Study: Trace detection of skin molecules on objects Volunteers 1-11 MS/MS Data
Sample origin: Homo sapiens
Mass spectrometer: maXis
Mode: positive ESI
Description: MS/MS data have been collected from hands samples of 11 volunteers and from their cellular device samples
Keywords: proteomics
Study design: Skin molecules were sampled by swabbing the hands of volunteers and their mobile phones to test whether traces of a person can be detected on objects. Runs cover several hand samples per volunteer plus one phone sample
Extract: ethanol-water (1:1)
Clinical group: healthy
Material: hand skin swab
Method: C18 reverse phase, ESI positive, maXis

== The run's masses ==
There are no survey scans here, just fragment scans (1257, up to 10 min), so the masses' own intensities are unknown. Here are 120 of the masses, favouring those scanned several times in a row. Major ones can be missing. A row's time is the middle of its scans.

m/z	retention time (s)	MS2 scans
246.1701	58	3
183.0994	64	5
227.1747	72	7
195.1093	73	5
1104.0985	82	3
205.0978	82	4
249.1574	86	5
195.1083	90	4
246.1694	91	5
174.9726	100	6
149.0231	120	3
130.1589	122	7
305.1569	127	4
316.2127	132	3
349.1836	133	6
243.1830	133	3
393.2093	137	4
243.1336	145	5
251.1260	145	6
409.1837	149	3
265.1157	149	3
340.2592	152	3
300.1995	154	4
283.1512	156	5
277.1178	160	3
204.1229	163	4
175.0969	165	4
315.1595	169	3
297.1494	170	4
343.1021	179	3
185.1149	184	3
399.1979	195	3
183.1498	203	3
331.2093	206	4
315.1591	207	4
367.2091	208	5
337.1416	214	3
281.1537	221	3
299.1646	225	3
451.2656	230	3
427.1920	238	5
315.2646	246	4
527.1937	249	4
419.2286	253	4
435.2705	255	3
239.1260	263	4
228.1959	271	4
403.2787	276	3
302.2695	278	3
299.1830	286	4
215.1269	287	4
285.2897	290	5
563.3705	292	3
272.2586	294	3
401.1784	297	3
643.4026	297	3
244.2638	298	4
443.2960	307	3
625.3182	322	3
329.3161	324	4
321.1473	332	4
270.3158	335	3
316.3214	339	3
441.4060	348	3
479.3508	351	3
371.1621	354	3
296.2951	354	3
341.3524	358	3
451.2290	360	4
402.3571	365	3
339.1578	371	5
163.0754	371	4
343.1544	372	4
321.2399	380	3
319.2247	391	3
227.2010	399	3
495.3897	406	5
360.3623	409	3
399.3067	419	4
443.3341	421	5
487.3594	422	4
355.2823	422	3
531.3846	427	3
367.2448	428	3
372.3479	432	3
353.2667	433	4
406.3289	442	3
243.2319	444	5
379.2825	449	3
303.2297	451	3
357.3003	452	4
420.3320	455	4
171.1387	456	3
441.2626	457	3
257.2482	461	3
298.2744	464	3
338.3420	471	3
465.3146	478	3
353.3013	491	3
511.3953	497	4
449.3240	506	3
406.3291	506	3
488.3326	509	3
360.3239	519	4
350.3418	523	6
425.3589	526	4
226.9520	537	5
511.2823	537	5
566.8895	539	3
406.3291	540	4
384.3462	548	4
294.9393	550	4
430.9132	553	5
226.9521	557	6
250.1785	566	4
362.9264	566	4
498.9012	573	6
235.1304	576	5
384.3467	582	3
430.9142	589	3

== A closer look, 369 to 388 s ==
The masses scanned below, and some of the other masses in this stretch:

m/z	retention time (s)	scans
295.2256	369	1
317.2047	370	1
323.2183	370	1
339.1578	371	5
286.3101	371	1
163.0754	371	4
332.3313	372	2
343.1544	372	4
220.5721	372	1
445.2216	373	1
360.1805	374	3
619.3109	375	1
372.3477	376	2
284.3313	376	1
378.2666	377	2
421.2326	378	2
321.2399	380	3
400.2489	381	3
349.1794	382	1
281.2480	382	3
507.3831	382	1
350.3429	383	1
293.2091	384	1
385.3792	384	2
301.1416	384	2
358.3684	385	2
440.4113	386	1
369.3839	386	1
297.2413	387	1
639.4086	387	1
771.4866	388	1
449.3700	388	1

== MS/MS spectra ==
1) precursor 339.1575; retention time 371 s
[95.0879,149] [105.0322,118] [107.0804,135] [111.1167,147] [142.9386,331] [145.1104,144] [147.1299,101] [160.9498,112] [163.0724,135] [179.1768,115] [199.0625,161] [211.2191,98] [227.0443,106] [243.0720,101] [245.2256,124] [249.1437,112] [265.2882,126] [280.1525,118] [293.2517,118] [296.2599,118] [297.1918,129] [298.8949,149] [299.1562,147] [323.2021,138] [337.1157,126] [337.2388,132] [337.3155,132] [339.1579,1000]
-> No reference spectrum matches. Formula: undetermined. Fragments with one fitting formula: 111.1167 C8H15+, 107.0804 C3H11N2O2+.

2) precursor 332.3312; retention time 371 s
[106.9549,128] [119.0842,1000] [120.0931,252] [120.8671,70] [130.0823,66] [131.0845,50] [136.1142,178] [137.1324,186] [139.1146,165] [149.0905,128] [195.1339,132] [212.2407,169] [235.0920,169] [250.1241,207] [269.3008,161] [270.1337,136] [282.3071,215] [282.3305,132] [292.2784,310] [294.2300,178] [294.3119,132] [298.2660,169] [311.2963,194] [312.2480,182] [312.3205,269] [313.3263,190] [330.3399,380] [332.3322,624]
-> Ion formula probably C23H42N+. This scan alone may not settle the call. Much of the strong signal is not assigned to this ion.

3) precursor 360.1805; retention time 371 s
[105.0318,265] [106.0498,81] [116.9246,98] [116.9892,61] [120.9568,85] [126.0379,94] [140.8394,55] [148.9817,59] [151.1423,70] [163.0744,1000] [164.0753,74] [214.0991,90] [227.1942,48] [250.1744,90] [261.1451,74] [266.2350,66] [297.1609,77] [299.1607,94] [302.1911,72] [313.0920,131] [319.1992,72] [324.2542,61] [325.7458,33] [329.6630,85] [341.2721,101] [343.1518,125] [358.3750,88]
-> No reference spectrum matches. Tentative formulas, best first: C15H26N3O7+ 0.17. Mass differences fit NH3 to 343.1518. Fragments with one fitting formula: 106.0498 C3H8NO3+.

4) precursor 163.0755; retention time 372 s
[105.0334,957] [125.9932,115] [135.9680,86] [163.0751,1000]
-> Ion formula probably C10H11O2+. This scan alone may not settle the call.
Candidates, with the chance of each: Allyl benzoate, C=CCOC(=O)c1ccccc1 as [M+H]+ (0.27); Benzoylacetone, CC(=O)CC(=O)c1ccccc1 as [M+H]+ (0.08); 3-hydroxypropyl benzoate, O=C(OCCCO)c1ccccc1 as [M+H-H2O]+ (0.04); none of these (0.61)

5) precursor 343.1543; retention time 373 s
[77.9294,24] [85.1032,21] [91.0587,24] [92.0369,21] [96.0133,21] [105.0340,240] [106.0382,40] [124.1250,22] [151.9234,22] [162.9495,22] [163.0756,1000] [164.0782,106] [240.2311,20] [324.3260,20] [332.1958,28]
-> Ion formula probably C20H23O5+. This scan alone may not settle the call.
Candidates for C20H22O5 [M+H]+, with the chance of each: Di(propylene glycol) dibenzoate, CC(COCC(C)OC(=O)c1ccccc1)OC(=O)c1ccccc1 (0.25); 2-(2-benzoyloxypropoxy)propyl benzoate, CC(COC(=O)c1ccccc1)OCC(C)OC(=O)c1ccccc1 (0.11); 3-(3-benzoyloxypropoxy)propyl benzoate, O=C(OCCCOCCCOC(=O)c1ccccc1)c1ccccc1 (0.04); none of these (0.60)

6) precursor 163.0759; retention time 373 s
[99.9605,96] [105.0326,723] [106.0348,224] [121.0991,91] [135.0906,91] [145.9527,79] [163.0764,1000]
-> Ion formula probably C10H11O2+.
Candidates for C10H10O2 [M+H]+, with the chance of each: Benzoylacetone, CC(=O)CC(=O)c1ccccc1 (0.29); Allyl benzoate, C=CCOC(=O)c1ccccc1 (0.05); none of these (0.66)

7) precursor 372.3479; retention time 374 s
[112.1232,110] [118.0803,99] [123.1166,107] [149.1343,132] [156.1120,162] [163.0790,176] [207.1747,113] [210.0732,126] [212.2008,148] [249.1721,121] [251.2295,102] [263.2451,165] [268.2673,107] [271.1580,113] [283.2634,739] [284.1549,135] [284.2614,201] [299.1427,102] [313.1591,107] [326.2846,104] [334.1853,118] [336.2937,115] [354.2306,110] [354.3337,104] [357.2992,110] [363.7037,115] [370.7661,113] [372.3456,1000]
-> Ion formula probably C22H46NO3+. This scan alone may not settle the call.

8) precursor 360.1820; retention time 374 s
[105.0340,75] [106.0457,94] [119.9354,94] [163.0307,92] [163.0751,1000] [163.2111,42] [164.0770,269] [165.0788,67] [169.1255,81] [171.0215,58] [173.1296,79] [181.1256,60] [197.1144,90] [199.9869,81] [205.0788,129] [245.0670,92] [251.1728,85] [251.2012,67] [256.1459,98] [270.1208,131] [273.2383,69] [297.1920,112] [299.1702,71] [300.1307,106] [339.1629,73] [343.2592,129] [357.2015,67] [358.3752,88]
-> Ion formula probably C20H26NO5+. Another ion of the same compound would help confirm this.

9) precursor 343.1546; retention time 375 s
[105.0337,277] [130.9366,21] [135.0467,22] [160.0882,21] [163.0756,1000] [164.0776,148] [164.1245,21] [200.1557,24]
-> Tentatively Di(propylene glycol) dibenzoate, CC(COCC(C)OC(=O)c1ccccc1)OC(=O)c1ccccc1 or a related isomer (C20H22O5, [M+H]+). This scan alone may not settle the call.
Candidates for C20H22O5 [M+H]+, with the chance of each: Di(propylene glycol) dibenzoate, CC(COCC(C)OC(=O)c1ccccc1)OC(=O)c1ccccc1 (0.36); 2-(2-benzoyloxypropoxy)propyl benzoate, CC(COC(=O)c1ccccc1)OCC(C)OC(=O)c1ccccc1 (0.15); 3-(3-benzoyloxypropoxy)propyl benzoate, O=C(OCCCOCCCOC(=O)c1ccccc1)c1ccccc1 (0.05); none of these (0.44)

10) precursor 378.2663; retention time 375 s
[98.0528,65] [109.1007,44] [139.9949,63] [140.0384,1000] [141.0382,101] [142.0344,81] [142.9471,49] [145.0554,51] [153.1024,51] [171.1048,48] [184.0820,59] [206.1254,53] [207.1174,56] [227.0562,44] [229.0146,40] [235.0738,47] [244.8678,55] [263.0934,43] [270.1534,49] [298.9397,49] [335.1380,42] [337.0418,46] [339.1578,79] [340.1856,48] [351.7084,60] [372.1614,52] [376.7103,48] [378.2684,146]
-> Assigned product ions: 207.1174 C16H15+, 109.1007 C8H13+. Ion formula probably C22H36NO4+. Much of the strong signal is not assigned to this ion.

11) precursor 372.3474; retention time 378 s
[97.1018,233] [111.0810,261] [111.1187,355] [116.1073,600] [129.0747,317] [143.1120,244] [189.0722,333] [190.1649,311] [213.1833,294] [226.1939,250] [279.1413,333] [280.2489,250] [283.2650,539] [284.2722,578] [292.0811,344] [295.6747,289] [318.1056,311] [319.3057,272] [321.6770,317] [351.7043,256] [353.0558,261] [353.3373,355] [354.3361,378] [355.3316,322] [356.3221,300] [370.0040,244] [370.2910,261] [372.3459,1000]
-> Ion formula probably C22H46NO3+. This scan alone may not settle the call. Much of the strong signal is not assigned to this ion.

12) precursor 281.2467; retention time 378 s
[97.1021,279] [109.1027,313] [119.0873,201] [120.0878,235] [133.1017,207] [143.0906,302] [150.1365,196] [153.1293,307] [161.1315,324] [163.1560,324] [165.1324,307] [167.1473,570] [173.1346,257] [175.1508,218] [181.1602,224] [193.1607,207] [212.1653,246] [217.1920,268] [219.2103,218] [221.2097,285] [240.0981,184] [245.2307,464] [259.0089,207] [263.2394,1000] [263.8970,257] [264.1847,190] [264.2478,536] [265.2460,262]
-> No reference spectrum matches. Formula: undetermined. Fragments with one fitting formula: 97.1021 C7H13+.

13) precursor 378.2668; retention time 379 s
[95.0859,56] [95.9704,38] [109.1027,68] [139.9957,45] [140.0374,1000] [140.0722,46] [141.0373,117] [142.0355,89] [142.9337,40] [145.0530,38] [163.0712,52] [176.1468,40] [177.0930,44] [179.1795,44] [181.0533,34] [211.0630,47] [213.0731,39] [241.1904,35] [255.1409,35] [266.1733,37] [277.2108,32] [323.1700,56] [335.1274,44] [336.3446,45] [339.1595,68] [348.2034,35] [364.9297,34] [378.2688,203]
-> Fragment formulas: 179.1795 C13H23+, 95.0859 C7H11+. Ion formula probably C22H36NO4+. Much of the strong signal is not assigned to this ion.

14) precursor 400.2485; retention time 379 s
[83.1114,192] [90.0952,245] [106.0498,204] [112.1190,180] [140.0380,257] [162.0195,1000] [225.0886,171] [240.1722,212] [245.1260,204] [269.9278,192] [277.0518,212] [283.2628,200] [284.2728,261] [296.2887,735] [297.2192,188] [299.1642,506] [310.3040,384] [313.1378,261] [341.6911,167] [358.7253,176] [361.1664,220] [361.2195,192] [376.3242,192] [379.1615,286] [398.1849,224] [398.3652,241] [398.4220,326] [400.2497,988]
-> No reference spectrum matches. Formula: undetermined. Fragments with one fitting formula: 106.0498 C3H8NO3+.

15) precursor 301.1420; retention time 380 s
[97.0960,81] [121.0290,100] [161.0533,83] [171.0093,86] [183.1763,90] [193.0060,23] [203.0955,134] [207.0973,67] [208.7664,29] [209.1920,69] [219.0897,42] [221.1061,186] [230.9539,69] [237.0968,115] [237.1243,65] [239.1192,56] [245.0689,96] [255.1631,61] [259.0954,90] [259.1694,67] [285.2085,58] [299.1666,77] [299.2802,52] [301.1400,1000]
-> Ion formula probably C16H22NaO4+. This scan alone may not settle the call.

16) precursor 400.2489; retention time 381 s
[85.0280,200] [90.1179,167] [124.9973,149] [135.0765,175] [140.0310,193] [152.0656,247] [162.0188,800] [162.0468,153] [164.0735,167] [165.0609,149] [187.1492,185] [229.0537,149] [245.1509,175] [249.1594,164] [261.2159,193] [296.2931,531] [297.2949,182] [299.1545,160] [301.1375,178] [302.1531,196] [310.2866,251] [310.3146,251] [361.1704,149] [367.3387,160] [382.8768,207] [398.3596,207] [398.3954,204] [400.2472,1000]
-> Ion formula probably C22H35NNaO4+. Another ion of the same compound would help confirm this. Much of the strong signal is not assigned to this ion.

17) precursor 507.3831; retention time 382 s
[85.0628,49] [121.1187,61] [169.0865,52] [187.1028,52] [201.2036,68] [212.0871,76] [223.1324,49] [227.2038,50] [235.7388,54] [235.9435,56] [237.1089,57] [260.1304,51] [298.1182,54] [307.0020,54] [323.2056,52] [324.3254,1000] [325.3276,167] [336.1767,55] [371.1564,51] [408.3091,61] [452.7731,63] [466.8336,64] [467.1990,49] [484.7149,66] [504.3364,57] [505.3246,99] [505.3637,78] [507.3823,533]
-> Tentatively CCCCCCCCCCCCCCCCCC(=O)NCCC[N+](C)(C)CC(O)CS(=O)(=O)[O-] or a related isomer (C26H54N2O5S, [M+H]+). This scan alone may not settle the call.

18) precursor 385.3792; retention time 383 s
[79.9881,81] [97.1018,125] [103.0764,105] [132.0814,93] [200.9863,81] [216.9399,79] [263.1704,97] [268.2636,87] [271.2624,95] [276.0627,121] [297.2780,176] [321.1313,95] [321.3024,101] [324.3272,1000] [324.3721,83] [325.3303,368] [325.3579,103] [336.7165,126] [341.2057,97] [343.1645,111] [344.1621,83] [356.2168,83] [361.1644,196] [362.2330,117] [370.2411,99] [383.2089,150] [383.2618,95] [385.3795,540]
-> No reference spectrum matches. Formula: undetermined. Fragments with one fitting formula: 132.0814 C9H10N+, 103.0764 C5H11O2+, 97.1018 C7H13+.

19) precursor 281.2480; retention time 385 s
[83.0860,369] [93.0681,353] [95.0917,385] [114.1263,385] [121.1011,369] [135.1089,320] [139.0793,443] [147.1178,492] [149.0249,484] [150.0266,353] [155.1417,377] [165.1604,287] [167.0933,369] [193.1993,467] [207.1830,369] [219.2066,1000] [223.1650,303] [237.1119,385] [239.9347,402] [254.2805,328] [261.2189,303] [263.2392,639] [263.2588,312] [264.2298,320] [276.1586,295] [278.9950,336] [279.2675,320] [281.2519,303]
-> Ion formula probably C18H33O2+. This scan alone may not settle the call. Much of the strong signal is not assigned to this ion.

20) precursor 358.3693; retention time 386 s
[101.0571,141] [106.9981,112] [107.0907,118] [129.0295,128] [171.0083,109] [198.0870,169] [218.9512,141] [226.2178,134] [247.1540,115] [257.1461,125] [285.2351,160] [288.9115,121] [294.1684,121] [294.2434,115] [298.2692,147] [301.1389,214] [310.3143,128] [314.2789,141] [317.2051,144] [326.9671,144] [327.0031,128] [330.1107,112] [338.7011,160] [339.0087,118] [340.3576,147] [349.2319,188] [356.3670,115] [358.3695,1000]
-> Ion formula probably C22H48NO2+. This scan alone may not settle the call. Much of the strong signal is not assigned to this ion.

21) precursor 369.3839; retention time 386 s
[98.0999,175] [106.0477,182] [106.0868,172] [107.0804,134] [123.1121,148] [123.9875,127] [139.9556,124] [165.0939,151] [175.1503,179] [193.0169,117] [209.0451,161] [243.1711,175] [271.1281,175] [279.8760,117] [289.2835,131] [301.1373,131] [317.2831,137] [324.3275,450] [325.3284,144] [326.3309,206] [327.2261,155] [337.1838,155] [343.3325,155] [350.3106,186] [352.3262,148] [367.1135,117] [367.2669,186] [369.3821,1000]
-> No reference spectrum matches. Formula: undetermined. Fragments with one fitting formula: 107.0804 C3H11N2O2+, 106.0868 C4H12NO2+.

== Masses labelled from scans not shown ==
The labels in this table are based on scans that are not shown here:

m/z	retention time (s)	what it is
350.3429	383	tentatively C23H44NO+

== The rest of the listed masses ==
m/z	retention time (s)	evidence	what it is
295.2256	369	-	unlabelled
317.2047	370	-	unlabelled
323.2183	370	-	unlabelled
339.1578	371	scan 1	unlabelled
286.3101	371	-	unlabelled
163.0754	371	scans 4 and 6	tentatively C10H11O2+
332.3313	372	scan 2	tentatively C23H42N+ (the spectrum may be mixed)
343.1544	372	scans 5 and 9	tentatively Di(propylene glycol) dibenzoate or an isomer, C20H22O5 [M+H]+, usually a lab contaminant
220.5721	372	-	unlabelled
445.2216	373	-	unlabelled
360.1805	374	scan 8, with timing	probably [M+NH4]+ of the molecule that gives 343.1544 (tentatively Di(propylene glycol) dibenzoate or an isomer), usually a lab contaminant
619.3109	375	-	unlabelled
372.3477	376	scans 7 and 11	tentatively C22H46NO3+
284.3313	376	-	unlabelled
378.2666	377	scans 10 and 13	tentatively C22H36NO4+ (the spectrum may be mixed)
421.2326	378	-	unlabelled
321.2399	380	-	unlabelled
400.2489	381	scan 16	tentatively C22H35NNaO4+ (the spectrum may be mixed)
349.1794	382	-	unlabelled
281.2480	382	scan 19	tentatively C18H33O2+ (the spectrum may be mixed)
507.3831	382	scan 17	tentatively CCCCCCCCCCCCCCCCCC(=O)NCCC[N+](C)(C)CC(O)CS(=O)(=O)[O-] or an isomer, C26H54N2O5S [M+H]+, usually a lab contaminant
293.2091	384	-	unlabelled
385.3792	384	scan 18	unlabelled
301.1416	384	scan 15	tentatively C16H22NaO4+
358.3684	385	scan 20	tentatively C22H48NO2+ (the spectrum may be mixed)
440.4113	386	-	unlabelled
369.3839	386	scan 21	unlabelled
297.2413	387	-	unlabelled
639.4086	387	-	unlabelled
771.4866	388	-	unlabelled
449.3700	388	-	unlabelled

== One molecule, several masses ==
- At 372 s, 2 masses probably come from one molecule, tentatively Di(propylene glycol) dibenzoate or an isomer (C20H22O5), usually a lab contaminant: 343.1544 [M+H]+ and 360.1805 [M+NH4]+.